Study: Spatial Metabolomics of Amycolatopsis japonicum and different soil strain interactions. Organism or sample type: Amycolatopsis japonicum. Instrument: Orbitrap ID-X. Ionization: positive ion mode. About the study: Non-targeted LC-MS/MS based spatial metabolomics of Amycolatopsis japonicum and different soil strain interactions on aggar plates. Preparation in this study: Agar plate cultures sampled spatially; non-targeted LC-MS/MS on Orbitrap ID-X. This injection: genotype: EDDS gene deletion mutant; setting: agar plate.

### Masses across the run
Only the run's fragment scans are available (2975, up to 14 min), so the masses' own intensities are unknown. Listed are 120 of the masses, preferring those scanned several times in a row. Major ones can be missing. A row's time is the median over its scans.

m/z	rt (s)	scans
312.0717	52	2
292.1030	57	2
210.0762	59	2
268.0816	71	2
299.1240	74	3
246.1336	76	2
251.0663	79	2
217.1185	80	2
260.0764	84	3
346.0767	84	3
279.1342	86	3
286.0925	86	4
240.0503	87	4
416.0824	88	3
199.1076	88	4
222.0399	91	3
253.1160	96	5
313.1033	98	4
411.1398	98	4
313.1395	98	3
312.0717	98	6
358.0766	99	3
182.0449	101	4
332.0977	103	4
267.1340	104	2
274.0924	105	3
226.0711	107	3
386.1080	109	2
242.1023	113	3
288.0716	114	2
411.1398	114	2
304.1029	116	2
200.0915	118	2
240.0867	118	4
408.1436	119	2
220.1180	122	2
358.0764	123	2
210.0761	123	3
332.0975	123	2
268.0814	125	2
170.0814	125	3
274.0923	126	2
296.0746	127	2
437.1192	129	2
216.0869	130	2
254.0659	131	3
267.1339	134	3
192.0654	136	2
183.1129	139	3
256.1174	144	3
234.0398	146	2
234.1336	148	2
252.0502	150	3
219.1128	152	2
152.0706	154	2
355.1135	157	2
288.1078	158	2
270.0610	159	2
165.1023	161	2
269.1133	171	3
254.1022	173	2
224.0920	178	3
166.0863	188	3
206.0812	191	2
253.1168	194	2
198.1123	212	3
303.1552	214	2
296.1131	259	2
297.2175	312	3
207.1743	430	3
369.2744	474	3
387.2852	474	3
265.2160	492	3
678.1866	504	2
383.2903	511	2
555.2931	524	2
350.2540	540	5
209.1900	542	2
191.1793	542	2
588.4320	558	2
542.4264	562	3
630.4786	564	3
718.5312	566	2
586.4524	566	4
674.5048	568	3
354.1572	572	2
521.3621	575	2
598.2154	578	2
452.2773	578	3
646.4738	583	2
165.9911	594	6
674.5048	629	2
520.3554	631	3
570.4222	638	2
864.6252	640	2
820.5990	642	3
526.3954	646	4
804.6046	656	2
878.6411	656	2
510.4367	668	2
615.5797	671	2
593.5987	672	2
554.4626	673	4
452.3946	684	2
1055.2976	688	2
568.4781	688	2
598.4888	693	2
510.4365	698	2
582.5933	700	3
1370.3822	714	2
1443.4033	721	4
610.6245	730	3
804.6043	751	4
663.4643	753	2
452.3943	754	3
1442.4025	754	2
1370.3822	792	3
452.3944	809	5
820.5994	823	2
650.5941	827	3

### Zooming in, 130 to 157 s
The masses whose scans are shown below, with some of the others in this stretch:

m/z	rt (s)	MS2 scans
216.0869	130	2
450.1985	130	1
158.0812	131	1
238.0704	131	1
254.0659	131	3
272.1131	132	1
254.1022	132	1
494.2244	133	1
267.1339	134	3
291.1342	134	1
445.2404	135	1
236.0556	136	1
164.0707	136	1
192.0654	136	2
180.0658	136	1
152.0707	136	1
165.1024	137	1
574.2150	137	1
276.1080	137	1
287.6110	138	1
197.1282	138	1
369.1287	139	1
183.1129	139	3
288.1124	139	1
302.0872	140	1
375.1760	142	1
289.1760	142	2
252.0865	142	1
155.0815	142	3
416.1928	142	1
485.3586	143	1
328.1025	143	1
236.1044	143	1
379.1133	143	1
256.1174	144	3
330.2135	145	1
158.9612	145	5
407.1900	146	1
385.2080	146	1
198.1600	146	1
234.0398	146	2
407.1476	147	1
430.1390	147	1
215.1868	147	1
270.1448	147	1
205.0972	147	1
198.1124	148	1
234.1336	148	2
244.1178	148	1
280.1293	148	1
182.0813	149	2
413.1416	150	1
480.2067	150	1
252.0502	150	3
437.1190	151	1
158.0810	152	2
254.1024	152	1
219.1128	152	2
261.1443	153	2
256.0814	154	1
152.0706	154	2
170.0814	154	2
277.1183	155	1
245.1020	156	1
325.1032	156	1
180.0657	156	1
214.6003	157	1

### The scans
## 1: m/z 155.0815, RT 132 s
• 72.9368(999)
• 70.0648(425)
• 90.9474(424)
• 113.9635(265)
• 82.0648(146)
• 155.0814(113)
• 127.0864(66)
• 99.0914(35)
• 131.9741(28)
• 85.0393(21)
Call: Ion formula probably C7H11N2O2+. Some main peaks are unassigned, so the spectrum may be mixed.

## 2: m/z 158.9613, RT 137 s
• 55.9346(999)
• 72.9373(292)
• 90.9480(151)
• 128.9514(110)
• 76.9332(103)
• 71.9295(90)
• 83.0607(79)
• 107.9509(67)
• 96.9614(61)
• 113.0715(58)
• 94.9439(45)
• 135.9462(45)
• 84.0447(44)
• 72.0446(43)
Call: Likely salt cluster ion. (p = 0.80)

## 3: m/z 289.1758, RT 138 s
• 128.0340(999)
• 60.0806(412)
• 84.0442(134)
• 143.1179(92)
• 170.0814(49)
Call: Ion formula probably C13H25N2O5+. (p = 0.57).
Peaks: 170.0814 = C8H12NO3+ (loss of C5H13NO2); 143.1179 = C7H15N2O+ (loss of C6H10O4); 128.0340 = C5H6NO3+ (loss of C8H19NO2); 84.0442 = C4H6NO+; 60.0806 = C3H10N+

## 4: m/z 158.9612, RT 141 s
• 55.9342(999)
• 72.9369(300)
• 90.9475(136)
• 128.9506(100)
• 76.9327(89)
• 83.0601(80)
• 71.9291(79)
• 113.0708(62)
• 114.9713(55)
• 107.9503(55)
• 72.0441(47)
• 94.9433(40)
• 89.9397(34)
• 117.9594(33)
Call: Likely inorganic or metal-containing ion. (p = 0.80)

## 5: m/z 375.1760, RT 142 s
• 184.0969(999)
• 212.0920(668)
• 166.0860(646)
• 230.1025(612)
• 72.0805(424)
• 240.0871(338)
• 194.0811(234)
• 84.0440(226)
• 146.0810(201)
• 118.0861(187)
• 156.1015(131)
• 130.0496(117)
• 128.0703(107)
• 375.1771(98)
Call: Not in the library, but it fragments like a known compound (CC(C)C(NC(=O)CNC(CCCC(=O)O)C(=O)O)C(=O)O) offset by +56.0262 = +C3H4O. (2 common, 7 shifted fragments) So [M+H]+ of C16H26N2O8. The formula is firmer than the structure.
Peaks: 375.1771 = C16H27N2O8+ (precursor); 240.0871 = C11H14NO5+ (loss of C5H13NO3); 230.1025 = C10H16NO5+ (loss of C6H11NO3); 212.0920 = C10H14NO4+ (loss of C6H13NO4); 194.0811 = C10H12NO3+ (loss of C6H15NO5); 184.0969 = C9H14NO3+ (loss of C7H13NO5); 166.0860 = C9H12NO2+; 156.1015 = C8H14NO2+; 146.0810 = C6H12NO3+; 128.0703 = C6H10NO2+; 118.0861 = C5H12NO2+; 72.0805 = C4H10N+

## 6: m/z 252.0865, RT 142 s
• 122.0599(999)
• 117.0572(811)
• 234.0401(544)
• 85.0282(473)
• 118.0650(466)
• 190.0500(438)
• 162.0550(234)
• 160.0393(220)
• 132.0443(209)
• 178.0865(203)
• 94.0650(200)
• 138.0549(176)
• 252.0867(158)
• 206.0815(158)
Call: Ion C12H14NO5+, likely [M+H]+ of C12H13NO5; structure open. (p = 0.84).
Peaks: 252.0867 = C12H14NO5+ (precursor); 206.0815 = C11H12NO3+ (loss of CH2O2); 190.0500 = C10H8NO3+ (loss of C2H6O2); 178.0865 = C10H12NO2+ (loss of C2H2O3); 162.0550 = C9H8NO2+ (loss of C3H6O3); 160.0393 = C9H6NO2+ (loss of C3H8O3); 138.0549 = C7H8NO2+ (loss of C5H6O3); 132.0443 = C8H6NO+ (loss of C4H8O4); 122.0599 = C7H8NO+ (loss of C5H6O4); 118.0650 = C8H8N+ (loss of C4H6O5); 117.0572 = C8H7N+•; 94.0650 = C6H8N+ (loss of C6H6O5); 85.0282 = C4H5O2+ (loss of C8H9NO3)

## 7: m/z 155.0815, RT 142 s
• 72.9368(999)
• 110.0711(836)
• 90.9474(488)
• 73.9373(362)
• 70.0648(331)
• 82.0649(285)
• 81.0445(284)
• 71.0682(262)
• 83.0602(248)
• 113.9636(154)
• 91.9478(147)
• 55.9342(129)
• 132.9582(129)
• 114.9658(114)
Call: Ion formula C7H11N2O2+; adduct and structure open. Some main peaks are unassigned, so the spectrum may be mixed.

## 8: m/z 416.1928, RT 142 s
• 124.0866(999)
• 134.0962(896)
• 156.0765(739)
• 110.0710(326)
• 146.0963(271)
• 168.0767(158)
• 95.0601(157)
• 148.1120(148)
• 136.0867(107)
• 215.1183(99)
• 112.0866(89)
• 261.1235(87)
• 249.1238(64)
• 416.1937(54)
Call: Ion C20H26N5O5+, likely [M+H]+ of C20H25N5O5; structure open. (p = 0.72). Class: Carboxylic acids and derivatives.
Peaks: 416.1937 = C20H26N5O5+ (precursor); 261.1235 = C14H17N2O3+ (loss of C6H9N3O2); 249.1238 = C13H17N2O3+ (loss of C7H9N3O2); 215.1183 = C13H15N2O+; 168.0767 = C7H10N3O2+; 156.0765 = C6H10N3O2+; 148.1120 = C10H14N+; 146.0963 = C10H12N+; 136.0867 = C7H10N3+; 134.0962 = C9H12N+; 124.0866 = C6H10N3+; 112.0866 = C5H10N3+; 110.0710 = C5H8N3+; 95.0601 = C5H7N2+

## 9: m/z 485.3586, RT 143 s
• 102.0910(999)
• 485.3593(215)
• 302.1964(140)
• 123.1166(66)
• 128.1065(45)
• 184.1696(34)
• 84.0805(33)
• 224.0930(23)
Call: Likely CC1(C)CC(OC(=O)CCC(=O)OC2CC(C)(C)N(CCO)C(C)(C)C2)CC(C)(C)N1CCO (C26H48N2O6, [M+H]+). (p = 0.72). Class: Piperidines.
Peaks: 485.3593 = C26H49N2O6+ (precursor); 302.1964 = C15H28NO5+ (*OC(=O)CCC(=O)OC1CC(C)(C)N(CCO)C(C)(C)C1); 128.1065 = C7H14NO+; 123.1166 = C9H15+; 102.0910 = C5H12NO+
Candidates for C26H48N2O6 [M+H]+, with the chance of each: CC1(C)CC(OC(=O)CCC(=O)OC2CC(C)(C)N(CCO)C(C)(C)C2)CC(C)(C)N1CCO: 0.72; CCON1C(C)(C)CC(OC(=O)CCC(=O)OC2CC(C)(C)N(OCC)C(C)(C)C2)CC1(C)C: 0.04; none of these: 0.24

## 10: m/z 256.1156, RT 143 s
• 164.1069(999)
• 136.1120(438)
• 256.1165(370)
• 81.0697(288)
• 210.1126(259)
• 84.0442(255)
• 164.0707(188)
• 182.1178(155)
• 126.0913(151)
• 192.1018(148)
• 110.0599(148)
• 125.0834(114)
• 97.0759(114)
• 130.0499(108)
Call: Likely Hopantenic acid, CC(C)(CO)C(O)C(=O)NCCCC(=O)O (C10H19NO5, [M+Na]+). (p = 0.73). Class: Carboxylic acids and derivatives. This ion alone may not settle the call.
Peaks: 256.1165 = C10H19NNaO5+ (precursor); 182.1178 = C10H16NO2+; 164.1069 = C10H14NO+; 164.0707 = C9H10NO2+; 136.1120 = C9H14N+; 130.0499 = C5H8NO3+ (*C(=O)NCCCC(=O)O); 126.0913 = C7H12NO+ (loss of C3H7NaO4); 110.0599 = C6H8NO+; 84.0442 = C4H6NO+ (loss of C6H13NaO4); 81.0697 = C6H9+ (loss of C4H10NNaO5)

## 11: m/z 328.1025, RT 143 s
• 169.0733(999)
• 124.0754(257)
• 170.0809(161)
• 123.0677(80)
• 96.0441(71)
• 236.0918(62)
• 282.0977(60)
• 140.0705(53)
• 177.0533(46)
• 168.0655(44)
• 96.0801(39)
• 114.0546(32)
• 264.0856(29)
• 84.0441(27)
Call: Ion formula probably C14H18NO8+. (p = 0.89).
Peaks: 282.0977 = C13H16NO6+ (loss of CH2O2); 236.0918 = C12H14NO4+ (loss of C2H4O4); 177.0533 = C10H9O3+ (loss of C4H9NO5); 170.0809 = C8H12NO3+ (loss of C6H6O5); 169.0733 = C8H11NO3+•; 168.0655 = C8H10NO3+ (loss of C6H8O5); 140.0705 = C7H10NO2+ (loss of C7H8O6); 124.0754 = C7H10NO+; 96.0441 = C5H6NO+

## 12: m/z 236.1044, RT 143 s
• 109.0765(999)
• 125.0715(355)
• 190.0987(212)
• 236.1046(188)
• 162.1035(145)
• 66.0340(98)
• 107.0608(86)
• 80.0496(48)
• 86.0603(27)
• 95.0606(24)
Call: Precursor loses CH2O2 to 190.0987, C2H2O3 to 162.1035. Low-mass fragments fit 107.0608 C6H7N2+, 66.0340 C4H4N+.

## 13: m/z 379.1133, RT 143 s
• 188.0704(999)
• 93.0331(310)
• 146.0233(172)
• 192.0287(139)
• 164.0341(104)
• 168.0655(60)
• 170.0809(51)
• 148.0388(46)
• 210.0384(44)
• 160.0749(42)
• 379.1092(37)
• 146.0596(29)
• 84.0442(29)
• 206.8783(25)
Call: Formula candidates: C17H19N2O8+, score 0.79. Assuming C17H19N2O8+: fragment formulas: 210.0384 C9H8NO5+, 192.0287 C9H6NO4+, 188.0704 C11H10NO2+, 170.0809 C8H12NO3+, 168.0655 C8H10NO3+, 164.0341 C8H6NO3+, 160.0749 C10H10NO+, 148.0388 C8H6NO2+, 93.0331 C6H5O+.

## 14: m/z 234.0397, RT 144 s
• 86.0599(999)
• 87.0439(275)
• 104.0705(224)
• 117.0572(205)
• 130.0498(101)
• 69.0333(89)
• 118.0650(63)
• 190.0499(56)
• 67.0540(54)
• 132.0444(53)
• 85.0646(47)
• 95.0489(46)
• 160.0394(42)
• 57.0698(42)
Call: Ion formula C11H8NO5+; adduct and structure open. A better scan would help confirm this.

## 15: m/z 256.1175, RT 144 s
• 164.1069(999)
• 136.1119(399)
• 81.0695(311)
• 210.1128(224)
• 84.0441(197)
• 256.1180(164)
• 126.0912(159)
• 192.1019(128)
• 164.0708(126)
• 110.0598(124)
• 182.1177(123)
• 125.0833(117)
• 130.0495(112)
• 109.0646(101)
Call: Ion formula probably C12H18NO5+. This ion alone may not settle the call. (p = 0.74).
Peaks: 256.1180 = C12H18NO5+ (precursor); 210.1128 = C11H16NO3+ (loss of CH2O2); 192.1019 = C11H14NO2+ (loss of CH2O2 + H2O); 182.1177 = C10H16NO2+ (loss of C2H2O3); 164.1069 = C10H14NO+ (loss of C2H4O4); 164.0708 = C9H10NO2+ (loss of C3H8O3); 136.1119 = C9H14N+ (loss of C3H4O5); 130.0495 = C5H8NO3+ (loss of C7H10O2); 126.0912 = C7H12NO+ (loss of C5H6O4); 110.0598 = C6H8NO+ (loss of C6H10O4); 109.0646 = C7H9O+ (loss of C5H9NO4); 84.0441 = C4H6NO+ (loss of C8H12O4); 81.0695 = C6H9+ (loss of C6H9NO5)

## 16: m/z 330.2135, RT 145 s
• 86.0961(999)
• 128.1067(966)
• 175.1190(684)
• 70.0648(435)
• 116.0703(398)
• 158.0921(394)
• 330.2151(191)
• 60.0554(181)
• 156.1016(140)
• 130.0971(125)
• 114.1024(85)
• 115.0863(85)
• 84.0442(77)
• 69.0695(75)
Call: Ion C14H28N5O4+, likely [M+H]+ of C14H27N5O4; structure open. (p = 0.99).
Peaks: 330.2151 = C14H28N5O4+ (precursor); 175.1190 = C6H15N4O2+ (loss of C8H13NO2); 158.0921 = C6H12N3O2+ (loss of C8H16N2O2); 156.1016 = C8H14NO2+ (loss of C6H14N4O2); 130.0971 = C5H12N3O+; 128.1067 = C7H14NO+; 116.0703 = C5H10NO2+; 115.0863 = C5H11N2O+; 114.1024 = C5H12N3+; 86.0961 = C5H12N+; 84.0442 = C4H6NO+; 70.0648 = C4H8N+; 69.0695 = C5H9+

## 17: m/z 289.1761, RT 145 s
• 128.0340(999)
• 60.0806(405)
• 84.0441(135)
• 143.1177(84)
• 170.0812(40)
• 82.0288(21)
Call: Ion formula probably C13H25N2O5+. (p = 0.57).
Peaks: 143.1177 = C7H15N2O+ (loss of C6H10O4); 128.0340 = C5H6NO3+ (loss of C8H19NO2); 84.0441 = C4H6NO+; 60.0806 = C3H10N+

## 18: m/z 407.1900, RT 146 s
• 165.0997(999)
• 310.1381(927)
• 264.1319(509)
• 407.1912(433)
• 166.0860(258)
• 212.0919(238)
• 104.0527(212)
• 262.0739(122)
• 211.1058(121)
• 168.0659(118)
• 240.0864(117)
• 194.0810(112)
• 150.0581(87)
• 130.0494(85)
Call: Ion C17H28N4NaO6+, likely [M+Na]+ of C17H28N4O6; structure open. (p = 0.91). Class: Carboxylic acids and derivatives. A better scan would help confirm this.
Peaks: 407.1912 = C17H28N4NaO6+ (precursor); 264.1319 = C11H19N3NaO3+ (loss of C6H9NO3); 240.0864 = C11H14NO5+ (loss of C6H14N3NaO); 212.0919 = C10H14NO4+ (loss of C7H14N3NaO2); 211.1058 = C8H16N2NaO3+ (loss of C9H12N2O3); 194.0810 = C10H12NO3+; 168.0659 = C8H10NO3+; 166.0860 = C9H12NO2+; 165.0997 = C7H14N2NaO+; 130.0494 = C5H8NO3+
Candidates for C17H28N4O6 [M+Na]+, with the chance of each: CC(=O)NCCCCC(NC(=O)CNC(C)=O)C(=O)N1CCCC1C(=O)O (in silico): 0.09; CC(=O)NCCCCC(NC(=O)C(C)NC=O)C(=O)N1CCCC1C(=O)O (in silico): 0.03; none of these: 0.88

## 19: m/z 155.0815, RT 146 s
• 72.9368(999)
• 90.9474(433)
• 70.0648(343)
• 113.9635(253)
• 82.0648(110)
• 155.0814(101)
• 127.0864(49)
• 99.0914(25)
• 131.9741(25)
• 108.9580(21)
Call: Ion formula probably C7H11N2O2+. Some main peaks are unassigned, so the spectrum may be mixed.

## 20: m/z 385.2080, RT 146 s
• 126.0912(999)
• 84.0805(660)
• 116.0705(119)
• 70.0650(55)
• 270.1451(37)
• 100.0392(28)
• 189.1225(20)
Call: Comes out with scan 18, and the two masses fit one molecule, C17H28N4O6, as [M+Na]+ there and [M+H]+ here. That would make the ion C17H29N4O6+.
Peaks: 126.0912 = C7H12NO+; 116.0705 = C5H10NO2+; 84.0805 = C5H10N+; 70.0650 = C4H8N+

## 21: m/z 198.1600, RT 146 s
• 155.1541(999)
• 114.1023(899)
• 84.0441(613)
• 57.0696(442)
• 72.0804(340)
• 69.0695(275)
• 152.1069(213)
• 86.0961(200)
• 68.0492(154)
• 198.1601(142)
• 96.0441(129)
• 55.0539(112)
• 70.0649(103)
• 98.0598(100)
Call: Ion formula C10H20N3O+; adduct and structure open. This ion alone may not settle the call. (p = 0.98).
Peaks: 198.1601 = C10H20N3O+ (precursor); 155.1541 = C9H19N2+ (loss of HNCO); 152.1069 = C9H14NO+ (loss of CH6N2); 114.1023 = C5H12N3+ (loss of C5H8O); 98.0598 = C5H8NO+ (loss of C5H12N2); 96.0441 = C5H6NO+ (loss of C5H14N2); 86.0961 = C5H12N+ (loss of C5H8N2O); 84.0441 = C4H6NO+ (loss of C6H14N2); 72.0804 = C4H10N+ (loss of C6H10N2O); 70.0649 = C4H8N+ (loss of C6H12N2O); 69.0695 = C5H9+ (loss of C5H11N3O); 68.0492 = C4H6N+ (loss of C6H14N2O); 57.0696 = C4H9+ (loss of C6H11N3O); 55.0539 = C4H7+ (loss of C6H13N3O)

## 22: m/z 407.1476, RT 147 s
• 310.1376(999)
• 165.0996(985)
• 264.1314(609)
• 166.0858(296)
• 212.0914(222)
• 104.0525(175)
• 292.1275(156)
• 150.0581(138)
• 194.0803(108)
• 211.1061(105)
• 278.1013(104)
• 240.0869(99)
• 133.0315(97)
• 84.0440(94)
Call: Low-mass fragments fit 84.0440 C4H6NO+.

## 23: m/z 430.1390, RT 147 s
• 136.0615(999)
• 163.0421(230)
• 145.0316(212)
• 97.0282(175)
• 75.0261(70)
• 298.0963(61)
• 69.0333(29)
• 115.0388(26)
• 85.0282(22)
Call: Ion C16H24N5O7S+, likely [M+H]+ of C16H23N5O7S; structure open. (p = 0.89). Class: 5'-deoxyribonucleosides.
Peaks: 298.0963 = C11H16N5O3S+ (loss of C5H8O4); 163.0421 = C6H11O3S+; 145.0316 = C6H9O2S+; 136.0615 = C5H6N5+; 97.0282 = C5H5O2+; 75.0261 = C3H7S+
Candidates for C16H23N5O7S [M+H]+, with the chance of each: CSCC1OC(n2cnc3c(NC4OC(CO)C(O)C4O)ncnc32)C(O)C1O (in silico): 0.20; none of these: 0.80

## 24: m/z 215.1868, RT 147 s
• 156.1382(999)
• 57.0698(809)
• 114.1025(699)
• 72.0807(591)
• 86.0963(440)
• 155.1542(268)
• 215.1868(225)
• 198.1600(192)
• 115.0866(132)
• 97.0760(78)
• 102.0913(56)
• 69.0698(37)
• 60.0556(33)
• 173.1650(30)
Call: Ion C10H23N4O+, likely [M+H]+ of C10H22N4O; structure open. (p = 0.97).
Peaks: 215.1868 = C10H23N4O+ (precursor); 198.1600 = C10H20N3O+ (loss of NH3); 156.1382 = C9H18NO+ (loss of CH5N3); 155.1542 = C9H19N2+ (loss of CH4N2O); 115.0866 = C5H11N2O+ (loss of C5H12N2); 114.1025 = C5H12N3+ (loss of C5H11NO); 102.0913 = C5H12NO+ (loss of C5H11N3); 97.0760 = C5H9N2+ (loss of C5H14N2O); 86.0963 = C5H12N+ (loss of C5H11N3O); 72.0807 = C4H10N+ (loss of C6H13N3O); 57.0698 = C4H9+ (loss of C6H14N4O)
Candidates for C10H22N4O [M+H]+, with the chance of each: CC(C)CC(=O)NCCCCNC(=N)N (in silico): 0.10; N-[4-(diaminomethylideneamino)butyl]pentanamide, CCCCC(=O)NCCCCNC(=N)N (in silico): 0.03; none of these: 0.87

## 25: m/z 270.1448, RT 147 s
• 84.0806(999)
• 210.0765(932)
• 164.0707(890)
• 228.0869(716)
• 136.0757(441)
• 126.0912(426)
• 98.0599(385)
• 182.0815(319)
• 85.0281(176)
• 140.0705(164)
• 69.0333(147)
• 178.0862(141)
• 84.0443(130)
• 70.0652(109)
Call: Ion formula probably C12H20N3O4+. (p = 0.57).
Peaks: 210.0765 = C10H12NO4+ (loss of C2H8N2); 182.0815 = C9H12NO3+ (loss of C3H8N2O); 178.0862 = C10H12NO2+ (loss of C2H8N2O2); 164.0707 = C9H10NO2+ (loss of C3H10N2O2); 140.0705 = C7H10NO2+ (loss of C5H10N2O2); 136.0757 = C8H10NO+ (loss of C4H10N2O3); 126.0912 = C7H12NO+ (loss of C5H8N2O3); 98.0599 = C5H8NO+ (loss of C7H12N2O3); 85.0281 = C4H5O2+ (loss of C8H15N3O2); 84.0806 = C5H10N+ (loss of C7H10N2O4); 84.0443 = C4H6NO+ (loss of C8H14N2O3); 70.0652 = C4H8N+; 69.0333 = C4H5O+

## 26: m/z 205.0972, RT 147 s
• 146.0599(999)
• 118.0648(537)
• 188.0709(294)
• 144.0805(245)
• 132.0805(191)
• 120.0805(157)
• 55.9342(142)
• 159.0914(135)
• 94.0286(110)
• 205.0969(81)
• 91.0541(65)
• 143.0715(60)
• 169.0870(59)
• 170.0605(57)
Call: Ion C11H13N2O2+, likely [M+H]+ of C11H12N2O2; structure open. (p = 0.94). Class: Indoles and derivatives.
Peaks: 205.0969 = C11H13N2O2+ (precursor); 188.0709 = C11H10NO2+ (loss of NH3); 170.0605 = C11H8NO+ (loss of H2O + NH3); 159.0914 = C10H11N2+ (loss of CH2O2); 146.0599 = C9H8NO+ (loss of C2H5NO); 144.0805 = C10H10N+ (loss of CH3NO2); 132.0805 = C9H10N+ (loss of C2H3NO2); 120.0805 = C8H10N+ (loss of C3H3NO2); 118.0648 = C8H8N+ (loss of C3H5NO2); 94.0286 = C5H4NO+ (loss of C6H9NO); 91.0541 = C7H7+ (loss of C4H6N2O2)

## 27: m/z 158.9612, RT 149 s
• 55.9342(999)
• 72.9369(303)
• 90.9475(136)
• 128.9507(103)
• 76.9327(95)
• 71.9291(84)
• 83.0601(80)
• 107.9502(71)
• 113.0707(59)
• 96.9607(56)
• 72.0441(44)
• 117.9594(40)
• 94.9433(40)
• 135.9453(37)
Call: Likely inorganic or metal-containing ion. (p = 0.80)

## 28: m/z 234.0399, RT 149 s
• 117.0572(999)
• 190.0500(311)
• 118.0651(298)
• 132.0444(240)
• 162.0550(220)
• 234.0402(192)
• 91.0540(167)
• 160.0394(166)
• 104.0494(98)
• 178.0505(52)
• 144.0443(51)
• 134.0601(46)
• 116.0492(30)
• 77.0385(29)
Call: Ion formula C11H8NO5+; adduct and structure open. (p = 1.00).
Peaks: 234.0402 = C11H8NO5+ (precursor); 190.0500 = C10H8NO3+ (loss of CO2); 178.0505 = C9H8NO3+ (loss of C2O2); 162.0550 = C9H8NO2+ (loss of C2O3); 160.0394 = C9H6NO2+ (loss of C2H2O3); 144.0443 = C9H6NO+ (loss of C2H2O4); 134.0601 = C8H8NO+ (loss of C3O4); 132.0444 = C8H6NO+ (loss of C3H2O4); 118.0651 = C8H8N+ (loss of C3O5); 117.0572 = C8H7N+•; 104.0494 = C7H6N+ (loss of C4H2O5)

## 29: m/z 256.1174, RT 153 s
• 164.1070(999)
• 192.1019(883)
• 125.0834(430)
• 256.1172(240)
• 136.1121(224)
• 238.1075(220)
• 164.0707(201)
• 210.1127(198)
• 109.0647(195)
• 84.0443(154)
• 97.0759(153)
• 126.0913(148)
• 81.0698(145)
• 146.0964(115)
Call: Ion formula probably C12H18NO5+. This ion alone may not settle the call. (p = 0.72).
Peaks: 256.1172 = C12H18NO5+ (precursor); 238.1075 = C12H16NO4+ (loss of H2O); 210.1127 = C11H16NO3+ (loss of CH2O2); 192.1019 = C11H14NO2+ (loss of CH2O2 + H2O); 164.1070 = C10H14NO+ (loss of C2H4O4); 164.0707 = C9H10NO2+ (loss of C3H8O3); 146.0964 = C10H12N+ (loss of C2H6O5); 136.1121 = C9H14N+ (loss of C3H4O5); 126.0913 = C7H12NO+ (loss of C5H6O4); 109.0647 = C7H9O+ (loss of C5H9NO4); 84.0443 = C4H6NO+ (loss of C8H12O4); 81.0698 = C6H9+ (loss of C6H9NO5)

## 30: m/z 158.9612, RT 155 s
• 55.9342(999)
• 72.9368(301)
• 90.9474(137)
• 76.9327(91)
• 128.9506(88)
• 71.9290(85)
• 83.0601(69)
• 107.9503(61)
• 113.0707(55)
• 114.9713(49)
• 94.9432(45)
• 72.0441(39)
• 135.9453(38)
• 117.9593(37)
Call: Likely inorganic or metal-containing ion. (p = 0.80)

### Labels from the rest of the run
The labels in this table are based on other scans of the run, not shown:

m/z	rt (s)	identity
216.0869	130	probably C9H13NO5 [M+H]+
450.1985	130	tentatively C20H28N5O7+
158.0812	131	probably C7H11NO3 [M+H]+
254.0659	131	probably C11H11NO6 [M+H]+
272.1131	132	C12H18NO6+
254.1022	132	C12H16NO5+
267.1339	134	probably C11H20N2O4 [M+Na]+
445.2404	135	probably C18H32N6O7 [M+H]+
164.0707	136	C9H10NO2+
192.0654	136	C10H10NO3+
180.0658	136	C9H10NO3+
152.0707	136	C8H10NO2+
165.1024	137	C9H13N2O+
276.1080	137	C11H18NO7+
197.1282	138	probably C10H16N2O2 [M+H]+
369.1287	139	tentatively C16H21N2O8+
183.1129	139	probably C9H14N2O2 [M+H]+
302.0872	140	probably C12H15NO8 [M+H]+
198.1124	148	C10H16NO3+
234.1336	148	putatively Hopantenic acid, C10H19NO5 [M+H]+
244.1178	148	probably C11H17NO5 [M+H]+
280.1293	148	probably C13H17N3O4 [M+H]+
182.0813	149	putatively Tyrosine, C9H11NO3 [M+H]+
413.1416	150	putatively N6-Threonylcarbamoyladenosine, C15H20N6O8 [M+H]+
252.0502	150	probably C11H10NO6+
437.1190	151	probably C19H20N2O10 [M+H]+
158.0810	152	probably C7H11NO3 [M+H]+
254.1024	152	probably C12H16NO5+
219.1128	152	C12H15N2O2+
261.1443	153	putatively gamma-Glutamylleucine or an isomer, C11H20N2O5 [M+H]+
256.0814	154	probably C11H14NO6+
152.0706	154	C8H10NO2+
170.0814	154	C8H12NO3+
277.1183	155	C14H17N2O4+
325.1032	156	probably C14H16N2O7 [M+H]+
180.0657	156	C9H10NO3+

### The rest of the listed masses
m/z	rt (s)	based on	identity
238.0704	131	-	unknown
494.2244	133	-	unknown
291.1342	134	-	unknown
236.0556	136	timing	probably [M+H-H2O]+ of the molecule that gives 254.0659 (C11H11NO6)
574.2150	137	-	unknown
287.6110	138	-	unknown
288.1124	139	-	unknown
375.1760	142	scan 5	probably C16H26N2O8 [M+H]+
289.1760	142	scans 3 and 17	tentatively C13H25N2O5+
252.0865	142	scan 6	probably C12H13NO5 [M+H]+
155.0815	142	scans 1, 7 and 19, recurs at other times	tentatively C7H11N2O2+ (the spectrum may be mixed) (perhaps background, or a peak's tail)
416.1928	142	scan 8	probably C20H25N5O5 [M+H]+
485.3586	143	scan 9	likely CC1(C)CC(OC(=O)CCC(=O)OC2CC(C)(C)N(CCO)C(C)(C)C2)CC(C)(C)N1CCO, C26H48N2O6 [M+H]+, usually a lab contaminant
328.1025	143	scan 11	tentatively C14H18NO8+
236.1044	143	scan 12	unknown
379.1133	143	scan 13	unknown
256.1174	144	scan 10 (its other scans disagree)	likely Hopantenic acid, C10H19NO5 [M+Na]+
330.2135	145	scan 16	probably C14H27N5O4 [M+H]+
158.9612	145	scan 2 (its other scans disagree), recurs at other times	probably a salt cluster ion (perhaps background, or a peak's tail)
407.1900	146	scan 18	probably C17H28N4O6 [M+Na]+
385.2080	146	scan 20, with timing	probably [M+H]+ of the molecule that gives 407.1900 (C17H28N4O6)
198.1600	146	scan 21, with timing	probably [M+H-NH3]+ of the molecule that gives 215.1868 (C10H22N4O)
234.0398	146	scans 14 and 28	probably C11H8NO5+
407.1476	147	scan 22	unknown
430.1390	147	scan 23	probably C16H23N5O7S [M+H]+
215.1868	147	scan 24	probably C10H22N4O [M+H]+
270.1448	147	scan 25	tentatively C12H20N3O4+
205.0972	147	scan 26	probably C11H12N2O2 [M+H]+
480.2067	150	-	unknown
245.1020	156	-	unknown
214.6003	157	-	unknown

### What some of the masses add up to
- At 131 s, 2 masses probably come from one molecule, C11H11NO6: 254.0659 [M+H]+ and 236.0556 [M+H-H2O]+.
- At 146 s, 2 masses probably come from one molecule, C17H28N4O6: 407.1900 [M+Na]+ and 385.2080 [M+H]+.
- At 147 s, 2 masses probably come from one molecule, C10H22N4O: 215.1868 [M+H]+ and 198.1600 [M+H-NH3]+.